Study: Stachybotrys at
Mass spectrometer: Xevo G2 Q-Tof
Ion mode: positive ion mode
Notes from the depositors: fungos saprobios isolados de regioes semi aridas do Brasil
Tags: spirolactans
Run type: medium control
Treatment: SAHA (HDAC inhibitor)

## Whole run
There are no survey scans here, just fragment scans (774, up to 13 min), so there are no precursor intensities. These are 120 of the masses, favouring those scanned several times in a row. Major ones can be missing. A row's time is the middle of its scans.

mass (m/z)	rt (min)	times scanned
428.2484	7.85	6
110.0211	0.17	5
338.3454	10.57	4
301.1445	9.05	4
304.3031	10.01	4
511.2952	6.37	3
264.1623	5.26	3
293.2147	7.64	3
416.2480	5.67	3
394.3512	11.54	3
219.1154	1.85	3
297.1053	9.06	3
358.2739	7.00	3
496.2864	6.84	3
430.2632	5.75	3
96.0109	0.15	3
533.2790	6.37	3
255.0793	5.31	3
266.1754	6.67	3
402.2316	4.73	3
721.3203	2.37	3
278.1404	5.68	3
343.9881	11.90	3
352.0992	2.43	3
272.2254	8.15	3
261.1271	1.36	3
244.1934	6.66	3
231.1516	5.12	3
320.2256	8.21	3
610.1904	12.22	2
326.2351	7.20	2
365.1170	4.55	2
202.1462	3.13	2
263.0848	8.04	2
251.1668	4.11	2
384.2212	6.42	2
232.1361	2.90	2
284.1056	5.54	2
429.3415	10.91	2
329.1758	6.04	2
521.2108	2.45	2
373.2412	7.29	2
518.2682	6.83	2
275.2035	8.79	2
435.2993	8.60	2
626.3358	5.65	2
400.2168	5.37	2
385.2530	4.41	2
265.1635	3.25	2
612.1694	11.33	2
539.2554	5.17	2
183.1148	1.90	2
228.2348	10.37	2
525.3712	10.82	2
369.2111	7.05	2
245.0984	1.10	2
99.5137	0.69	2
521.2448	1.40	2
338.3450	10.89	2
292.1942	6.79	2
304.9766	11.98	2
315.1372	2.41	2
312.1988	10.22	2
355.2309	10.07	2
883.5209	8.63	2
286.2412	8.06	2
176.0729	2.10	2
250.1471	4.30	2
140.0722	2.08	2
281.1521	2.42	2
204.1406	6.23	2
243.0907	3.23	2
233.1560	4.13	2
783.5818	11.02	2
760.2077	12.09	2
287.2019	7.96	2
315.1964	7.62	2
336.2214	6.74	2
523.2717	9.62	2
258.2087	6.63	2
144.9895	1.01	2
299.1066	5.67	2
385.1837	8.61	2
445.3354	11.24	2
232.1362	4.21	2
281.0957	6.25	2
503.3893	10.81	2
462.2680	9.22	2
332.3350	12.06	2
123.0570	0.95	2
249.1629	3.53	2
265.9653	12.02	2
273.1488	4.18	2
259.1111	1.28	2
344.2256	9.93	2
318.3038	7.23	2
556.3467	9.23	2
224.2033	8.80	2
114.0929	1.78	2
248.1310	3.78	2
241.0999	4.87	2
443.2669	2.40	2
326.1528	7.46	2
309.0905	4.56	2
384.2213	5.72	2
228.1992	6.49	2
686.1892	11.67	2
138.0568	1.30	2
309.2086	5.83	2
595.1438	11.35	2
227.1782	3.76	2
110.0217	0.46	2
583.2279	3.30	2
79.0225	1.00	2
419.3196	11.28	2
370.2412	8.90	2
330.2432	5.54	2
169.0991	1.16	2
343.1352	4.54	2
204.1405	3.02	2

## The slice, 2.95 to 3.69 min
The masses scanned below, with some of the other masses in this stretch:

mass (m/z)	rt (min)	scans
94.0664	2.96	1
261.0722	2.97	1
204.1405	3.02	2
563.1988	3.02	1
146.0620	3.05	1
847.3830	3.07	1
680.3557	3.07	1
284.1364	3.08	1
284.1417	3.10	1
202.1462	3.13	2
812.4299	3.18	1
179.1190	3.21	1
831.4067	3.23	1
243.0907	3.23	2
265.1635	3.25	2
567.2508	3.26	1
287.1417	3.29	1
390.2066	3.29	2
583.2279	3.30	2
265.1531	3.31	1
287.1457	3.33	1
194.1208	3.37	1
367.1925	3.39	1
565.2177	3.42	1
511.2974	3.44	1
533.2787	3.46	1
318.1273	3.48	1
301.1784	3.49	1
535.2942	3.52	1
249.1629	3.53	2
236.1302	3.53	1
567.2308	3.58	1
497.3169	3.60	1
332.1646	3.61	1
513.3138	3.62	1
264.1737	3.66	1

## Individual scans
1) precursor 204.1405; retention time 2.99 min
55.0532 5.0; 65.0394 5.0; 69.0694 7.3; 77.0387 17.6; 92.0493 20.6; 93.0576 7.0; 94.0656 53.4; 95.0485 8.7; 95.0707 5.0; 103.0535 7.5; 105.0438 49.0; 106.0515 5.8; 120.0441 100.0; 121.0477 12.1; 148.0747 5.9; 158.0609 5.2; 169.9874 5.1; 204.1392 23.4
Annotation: Ion C13H18NO+, likely [M+H]+ of C13H17NO; structure open. (p = 0.72)

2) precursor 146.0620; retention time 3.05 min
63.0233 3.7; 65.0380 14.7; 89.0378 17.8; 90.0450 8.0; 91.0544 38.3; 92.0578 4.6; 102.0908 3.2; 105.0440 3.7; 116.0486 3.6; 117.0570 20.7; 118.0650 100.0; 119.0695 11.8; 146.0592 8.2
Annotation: The ion is C9H8NO+. (p = 1.00)

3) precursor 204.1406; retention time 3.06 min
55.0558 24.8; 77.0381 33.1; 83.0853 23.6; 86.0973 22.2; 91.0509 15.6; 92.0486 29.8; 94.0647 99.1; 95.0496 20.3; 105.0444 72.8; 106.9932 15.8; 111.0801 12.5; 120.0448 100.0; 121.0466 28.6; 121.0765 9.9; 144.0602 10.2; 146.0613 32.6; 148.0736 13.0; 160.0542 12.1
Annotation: Ion formula probably C13H18NO+. This spectrum alone may not be enough to confirm it. (p = 0.56)

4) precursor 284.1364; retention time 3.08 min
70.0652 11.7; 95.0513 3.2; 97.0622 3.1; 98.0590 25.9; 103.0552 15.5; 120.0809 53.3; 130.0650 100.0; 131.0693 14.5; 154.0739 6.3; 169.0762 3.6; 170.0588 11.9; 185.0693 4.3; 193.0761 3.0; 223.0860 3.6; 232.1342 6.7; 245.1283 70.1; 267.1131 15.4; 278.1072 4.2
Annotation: Small ions: 130.0650 C9H8N+, 120.0809 C8H10N+, 70.0652 C4H8N+. Often a marker: 130.0650 (indole methylene), 120.0809 (phenylalanine immonium); isomers are possible.

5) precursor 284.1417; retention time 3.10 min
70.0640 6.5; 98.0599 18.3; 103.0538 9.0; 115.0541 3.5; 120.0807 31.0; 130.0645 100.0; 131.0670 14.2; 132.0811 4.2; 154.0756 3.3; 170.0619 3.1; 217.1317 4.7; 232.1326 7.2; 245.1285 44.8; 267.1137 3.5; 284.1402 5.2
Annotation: Likely cyclo(L-Trp-L-Pro), O=C1NC(Cc2c[nH]c3ccccc23)C(=O)N2CCCC12 or a close isomer (C16H17N3O2, [M+H]+). (p = 0.78)

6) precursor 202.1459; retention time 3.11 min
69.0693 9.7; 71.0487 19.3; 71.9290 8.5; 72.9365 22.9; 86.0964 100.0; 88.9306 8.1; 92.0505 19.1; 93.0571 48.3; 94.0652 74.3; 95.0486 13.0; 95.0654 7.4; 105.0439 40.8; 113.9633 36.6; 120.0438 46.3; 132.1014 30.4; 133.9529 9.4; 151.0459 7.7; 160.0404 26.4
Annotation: Ion C10H20NO3+, likely [M+H]+ of C10H19NO3; structure open. (p = 0.93)

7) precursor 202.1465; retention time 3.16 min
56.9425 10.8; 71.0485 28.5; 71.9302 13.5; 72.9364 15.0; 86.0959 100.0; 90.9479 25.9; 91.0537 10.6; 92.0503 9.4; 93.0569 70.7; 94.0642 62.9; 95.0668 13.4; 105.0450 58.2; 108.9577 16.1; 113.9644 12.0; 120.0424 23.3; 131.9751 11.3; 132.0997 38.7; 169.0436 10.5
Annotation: Ion C10H20NO3+, likely [M+H]+ of C10H19NO3; structure open. (p = 0.93)

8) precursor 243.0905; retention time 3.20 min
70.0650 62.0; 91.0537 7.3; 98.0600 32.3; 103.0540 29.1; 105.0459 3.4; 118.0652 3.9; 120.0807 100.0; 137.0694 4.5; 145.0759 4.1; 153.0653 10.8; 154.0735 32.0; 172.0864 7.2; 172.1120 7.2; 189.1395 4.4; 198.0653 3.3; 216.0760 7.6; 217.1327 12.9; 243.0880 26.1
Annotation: Ion C12H11N4O2+, likely [M+H]+ of C12H10N4O2; structure open.

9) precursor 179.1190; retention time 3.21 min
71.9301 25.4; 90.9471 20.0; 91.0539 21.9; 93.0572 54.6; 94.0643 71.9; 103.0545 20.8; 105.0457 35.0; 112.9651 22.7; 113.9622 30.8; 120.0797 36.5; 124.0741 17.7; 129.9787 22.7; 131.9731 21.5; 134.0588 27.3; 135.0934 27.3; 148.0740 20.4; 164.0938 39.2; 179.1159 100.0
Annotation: Formula candidates: C10H15N2O+, score 0.19. Neutral losses: CH5N to 148.0740, C2H7N to 134.0588. Small ions: 103.0545 C8H7+, 94.0643 C6H8N+, 91.0539 C7H7+. Often a marker: 91.0539 (benzyl or tropylium); isomers are possible.

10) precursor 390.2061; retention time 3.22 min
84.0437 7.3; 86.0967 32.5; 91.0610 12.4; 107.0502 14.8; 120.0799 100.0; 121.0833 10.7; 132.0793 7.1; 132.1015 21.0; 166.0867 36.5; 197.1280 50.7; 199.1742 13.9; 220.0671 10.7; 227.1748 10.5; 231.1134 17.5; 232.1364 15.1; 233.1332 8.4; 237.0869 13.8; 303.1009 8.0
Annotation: Assigned product ions: 231.1134 C13H15N2O2+, 197.1280 C10H17N2O2+, 166.0867 C9H12NO2+, 132.1015 C6H14NO2+, 120.0799 C8H10N+, 86.0967 C5H12N+. Ion C20H28N3O5+, likely [M+H]+ of C20H27N3O5; structure open. (p = 0.80).
Ranked candidates for C20H29N3O6 [M+H-H2O]+:
  7% Glu-Leu-Phe, CC(C)CC(NC(=O)C(N)CCC(=O)O)C(=O)NC(Cc1ccccc1)C(=O)O
  4% Phe-Leu-Glu, CC(C)CC(NC(=O)C(N)Cc1ccccc1)C(=O)NC(CCC(=O)O)C(=O)O
  89% not listed

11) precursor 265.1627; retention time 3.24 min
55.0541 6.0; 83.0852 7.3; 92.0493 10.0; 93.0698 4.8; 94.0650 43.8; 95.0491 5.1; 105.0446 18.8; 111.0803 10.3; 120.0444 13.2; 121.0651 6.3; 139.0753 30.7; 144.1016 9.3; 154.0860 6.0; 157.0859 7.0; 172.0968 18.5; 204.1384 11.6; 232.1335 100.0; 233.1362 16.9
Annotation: Small ions: 121.0651 C8H9O+, 94.0650 C6H8N+, 83.0852 C6H11+, 55.0541 C4H7+.

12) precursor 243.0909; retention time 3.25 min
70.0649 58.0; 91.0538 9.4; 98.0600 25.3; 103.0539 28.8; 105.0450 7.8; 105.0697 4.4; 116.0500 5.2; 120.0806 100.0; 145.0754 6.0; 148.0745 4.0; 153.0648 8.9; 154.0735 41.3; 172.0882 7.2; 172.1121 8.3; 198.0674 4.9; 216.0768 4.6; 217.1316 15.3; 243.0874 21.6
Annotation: Ion C12H11N4O2+, likely [M+H]+ of C12H10N4O2; structure open.

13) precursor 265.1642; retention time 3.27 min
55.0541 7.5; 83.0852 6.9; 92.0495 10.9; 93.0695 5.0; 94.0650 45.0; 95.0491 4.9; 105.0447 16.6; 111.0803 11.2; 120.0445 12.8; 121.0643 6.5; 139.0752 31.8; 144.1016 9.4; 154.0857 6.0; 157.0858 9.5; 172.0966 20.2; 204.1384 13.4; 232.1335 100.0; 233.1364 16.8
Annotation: Small ions: 94.0650 C6H8N+, 92.0495 C6H6N+, 83.0852 C6H11+, 55.0541 C4H7+.

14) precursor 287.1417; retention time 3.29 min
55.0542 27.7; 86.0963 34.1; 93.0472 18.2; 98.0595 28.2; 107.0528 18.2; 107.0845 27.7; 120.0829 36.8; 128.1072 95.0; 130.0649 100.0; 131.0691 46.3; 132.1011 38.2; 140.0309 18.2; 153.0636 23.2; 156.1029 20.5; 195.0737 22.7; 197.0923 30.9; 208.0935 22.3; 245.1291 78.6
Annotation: Ion C16H19N2O3+, likely [M+H]+ of C16H18N2O3; structure open. (p = 0.76)

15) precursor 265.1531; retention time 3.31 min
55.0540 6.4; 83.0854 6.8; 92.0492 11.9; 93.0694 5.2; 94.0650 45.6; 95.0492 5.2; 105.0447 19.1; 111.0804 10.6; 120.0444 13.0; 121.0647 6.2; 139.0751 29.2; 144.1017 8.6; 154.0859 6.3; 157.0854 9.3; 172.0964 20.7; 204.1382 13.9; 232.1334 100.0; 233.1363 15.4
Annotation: Small ions: 94.0650 C6H8N+, 93.0694 C7H9+, 92.0492 C6H6N+, 83.0854 C6H11+, 55.0540 C4H7+.

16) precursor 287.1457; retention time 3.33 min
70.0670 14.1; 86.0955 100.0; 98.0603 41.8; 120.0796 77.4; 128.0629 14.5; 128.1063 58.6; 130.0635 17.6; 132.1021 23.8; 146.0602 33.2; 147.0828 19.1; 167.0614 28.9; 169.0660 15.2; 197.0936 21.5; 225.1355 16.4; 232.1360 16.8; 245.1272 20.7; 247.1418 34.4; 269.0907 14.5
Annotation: Formula candidates: C13H23N2O3S+, score 0.19. Small ions: 86.0955 C5H12N+. Often a marker: 86.0955 (leucine or isoleucine immonium); isomers are possible.

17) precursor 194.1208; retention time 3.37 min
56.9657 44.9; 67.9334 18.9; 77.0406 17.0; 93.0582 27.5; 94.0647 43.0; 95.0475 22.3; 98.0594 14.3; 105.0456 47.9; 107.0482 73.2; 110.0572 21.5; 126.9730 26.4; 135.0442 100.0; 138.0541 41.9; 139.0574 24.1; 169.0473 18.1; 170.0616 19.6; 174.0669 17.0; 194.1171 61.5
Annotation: Ion formula probably C11H16NO2+. This spectrum alone may not be enough to confirm it. Much of the strong signal is not assigned to this ion.

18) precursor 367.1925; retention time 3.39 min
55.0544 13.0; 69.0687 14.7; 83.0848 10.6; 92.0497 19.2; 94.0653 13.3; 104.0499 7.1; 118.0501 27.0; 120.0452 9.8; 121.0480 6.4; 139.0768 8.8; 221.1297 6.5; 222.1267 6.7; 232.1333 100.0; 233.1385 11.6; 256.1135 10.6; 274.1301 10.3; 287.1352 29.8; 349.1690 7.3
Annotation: Small ions: 118.0501 C4H8NO3+, 94.0653 C6H8N+, 92.0497 C6H6N+, 69.0687 C5H9+, 55.0544 C4H7+.

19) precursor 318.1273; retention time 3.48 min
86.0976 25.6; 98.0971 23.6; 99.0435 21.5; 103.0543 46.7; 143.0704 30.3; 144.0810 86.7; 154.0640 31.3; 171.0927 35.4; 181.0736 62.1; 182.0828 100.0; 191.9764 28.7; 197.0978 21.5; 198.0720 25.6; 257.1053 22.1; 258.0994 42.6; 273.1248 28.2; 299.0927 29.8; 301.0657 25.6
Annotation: Formula candidates: C16H17FN3O3+, score 0.54. Top candidate: [M+H]+ of C16H16FN3O3. Small ions: 144.0810 C10H10N+, 103.0543 C8H7+, 98.0971 C6H12N+.

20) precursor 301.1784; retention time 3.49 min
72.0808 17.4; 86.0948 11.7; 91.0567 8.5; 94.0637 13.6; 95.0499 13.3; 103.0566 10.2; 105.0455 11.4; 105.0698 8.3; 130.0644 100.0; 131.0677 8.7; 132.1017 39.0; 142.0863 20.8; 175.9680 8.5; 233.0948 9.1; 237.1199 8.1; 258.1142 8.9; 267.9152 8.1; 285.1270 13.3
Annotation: Assigned ions: 132.1017 C6H14NO2+, 130.0644 C9H8N+. Ion formula probably C14H25N2O5+. (p = 0.54)

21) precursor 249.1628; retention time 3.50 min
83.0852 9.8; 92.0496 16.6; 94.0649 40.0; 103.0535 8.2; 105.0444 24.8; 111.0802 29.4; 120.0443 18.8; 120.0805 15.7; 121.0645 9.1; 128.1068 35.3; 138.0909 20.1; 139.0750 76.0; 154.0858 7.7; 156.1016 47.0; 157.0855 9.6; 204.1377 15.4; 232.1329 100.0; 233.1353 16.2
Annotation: Tentatively N'-phenyloctanediamide, NC(=O)CCCCCCC(=O)Nc1ccccc1 (C14H20N2O2, [M+H]+). (p = 0.66).
Ranked candidates for C14H20N2O2 [M+H]+:
  66% N'-phenyloctanediamide, NC(=O)CCCCCCC(=O)Nc1ccccc1
  34% not listed

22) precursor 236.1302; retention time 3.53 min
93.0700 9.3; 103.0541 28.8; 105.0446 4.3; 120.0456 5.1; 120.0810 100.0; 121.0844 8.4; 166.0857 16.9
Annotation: Fragment formulas: 120.0810 C8H10N+, 103.0541 C8H7+. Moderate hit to Phe-C4:0, CCCC(=O)NC(Cc1ccccc1)C(=O)O; C13H17NO3 as [M+H]+. The formula is firmer than the structure.

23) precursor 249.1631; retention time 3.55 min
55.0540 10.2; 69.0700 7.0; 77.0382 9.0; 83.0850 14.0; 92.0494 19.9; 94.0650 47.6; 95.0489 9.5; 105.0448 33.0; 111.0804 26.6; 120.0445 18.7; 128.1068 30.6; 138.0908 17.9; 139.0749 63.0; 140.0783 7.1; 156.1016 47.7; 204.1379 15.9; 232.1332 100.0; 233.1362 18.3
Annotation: Tentatively N'-phenyloctanediamide, NC(=O)CCCCCCC(=O)Nc1ccccc1 (C14H20N2O2, [M+H]+). (p = 0.66). Likely class: Benzene and substituted derivatives.
Ranked candidates for C14H20N2O2 [M+H]+:
  66% N'-phenyloctanediamide, NC(=O)CCCCCCC(=O)Nc1ccccc1
  34% not listed

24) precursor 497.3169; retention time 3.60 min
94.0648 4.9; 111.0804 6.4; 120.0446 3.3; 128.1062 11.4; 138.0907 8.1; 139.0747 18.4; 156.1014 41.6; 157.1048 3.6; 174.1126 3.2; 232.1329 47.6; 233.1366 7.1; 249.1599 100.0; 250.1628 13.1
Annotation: Appears at about the same time as scan 21, and together they fit one molecule, C14H20N2O2, as [M+H]+ there and [2M+H]+ here. That would make the ion C28H41N4O4+.

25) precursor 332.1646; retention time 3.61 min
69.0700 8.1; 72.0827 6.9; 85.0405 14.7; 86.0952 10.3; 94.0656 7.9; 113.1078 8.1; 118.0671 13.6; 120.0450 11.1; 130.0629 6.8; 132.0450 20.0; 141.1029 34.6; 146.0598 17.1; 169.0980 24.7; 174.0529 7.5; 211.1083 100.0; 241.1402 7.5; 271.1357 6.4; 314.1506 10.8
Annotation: Ion formula probably C17H22N3O4+. This scan alone may not settle the call. (p = 0.66)

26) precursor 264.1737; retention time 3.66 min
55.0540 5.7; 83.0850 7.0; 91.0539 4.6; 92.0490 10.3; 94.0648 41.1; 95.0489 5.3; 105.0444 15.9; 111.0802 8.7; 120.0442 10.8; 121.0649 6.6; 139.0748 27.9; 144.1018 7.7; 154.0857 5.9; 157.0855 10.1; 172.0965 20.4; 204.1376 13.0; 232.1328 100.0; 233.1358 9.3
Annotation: Assigned ions: 204.1376 C13H18NO+, 139.0748 C8H11O2+, 105.0444 C6H5N2+, 94.0648 C6H8N+. Ion C14H22N3O2+, likely [M+H]+ of C14H21N3O2; structure open.

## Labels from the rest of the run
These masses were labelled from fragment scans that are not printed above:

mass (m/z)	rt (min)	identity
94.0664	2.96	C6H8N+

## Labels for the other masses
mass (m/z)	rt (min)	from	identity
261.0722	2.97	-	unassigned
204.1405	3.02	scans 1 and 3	probably C13H17NO [M+H]+
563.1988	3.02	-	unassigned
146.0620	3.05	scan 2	C9H8NO+
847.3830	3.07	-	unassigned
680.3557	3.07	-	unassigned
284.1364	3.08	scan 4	unassigned
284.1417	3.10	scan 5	likely cyclo(L-Trp-L-Pro) or an isomer, C16H17N3O2 [M+H]+
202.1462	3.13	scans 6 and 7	probably C10H19NO3 [M+H]+
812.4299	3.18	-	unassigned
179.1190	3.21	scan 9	unassigned
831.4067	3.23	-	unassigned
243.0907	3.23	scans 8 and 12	probably C12H10N4O2 [M+H]+
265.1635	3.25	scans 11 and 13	unassigned
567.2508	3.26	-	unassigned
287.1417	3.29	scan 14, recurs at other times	probably C16H18N2O3 [M+H]+ (perhaps background, or a peak's tail)
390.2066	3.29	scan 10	probably C20H27N3O5 [M+H]+
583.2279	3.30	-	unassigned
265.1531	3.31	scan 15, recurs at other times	unassigned (perhaps background, or a peak's tail)
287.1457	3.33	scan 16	unassigned
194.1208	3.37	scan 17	tentatively C11H16NO2+ (the spectrum may be mixed)
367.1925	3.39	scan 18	unassigned
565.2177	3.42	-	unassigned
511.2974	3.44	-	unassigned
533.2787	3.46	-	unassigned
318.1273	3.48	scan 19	unassigned
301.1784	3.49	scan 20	tentatively C14H25N2O5+
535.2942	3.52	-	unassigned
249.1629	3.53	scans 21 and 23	tentatively N'-phenyloctanediamide, C14H20N2O2 [M+H]+
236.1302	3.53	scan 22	tentatively Phe-C4:0 or an isomer, C13H17NO3 [M+H]+
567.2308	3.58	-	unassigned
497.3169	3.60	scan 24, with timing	probably [2M+H]+ of the molecule that gives 249.1629 (tentatively N'-phenyloctanediamide)
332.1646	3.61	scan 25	tentatively C17H22N3O4+
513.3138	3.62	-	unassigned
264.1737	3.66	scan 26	probably C14H21N3O2 [M+H]+

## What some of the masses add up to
- At 3.53 min, 2 masses probably come from one molecule, tentatively N'-phenyloctanediamide (C14H20N2O2): 249.1629 [M+H]+ and 497.3169 [2M+H]+.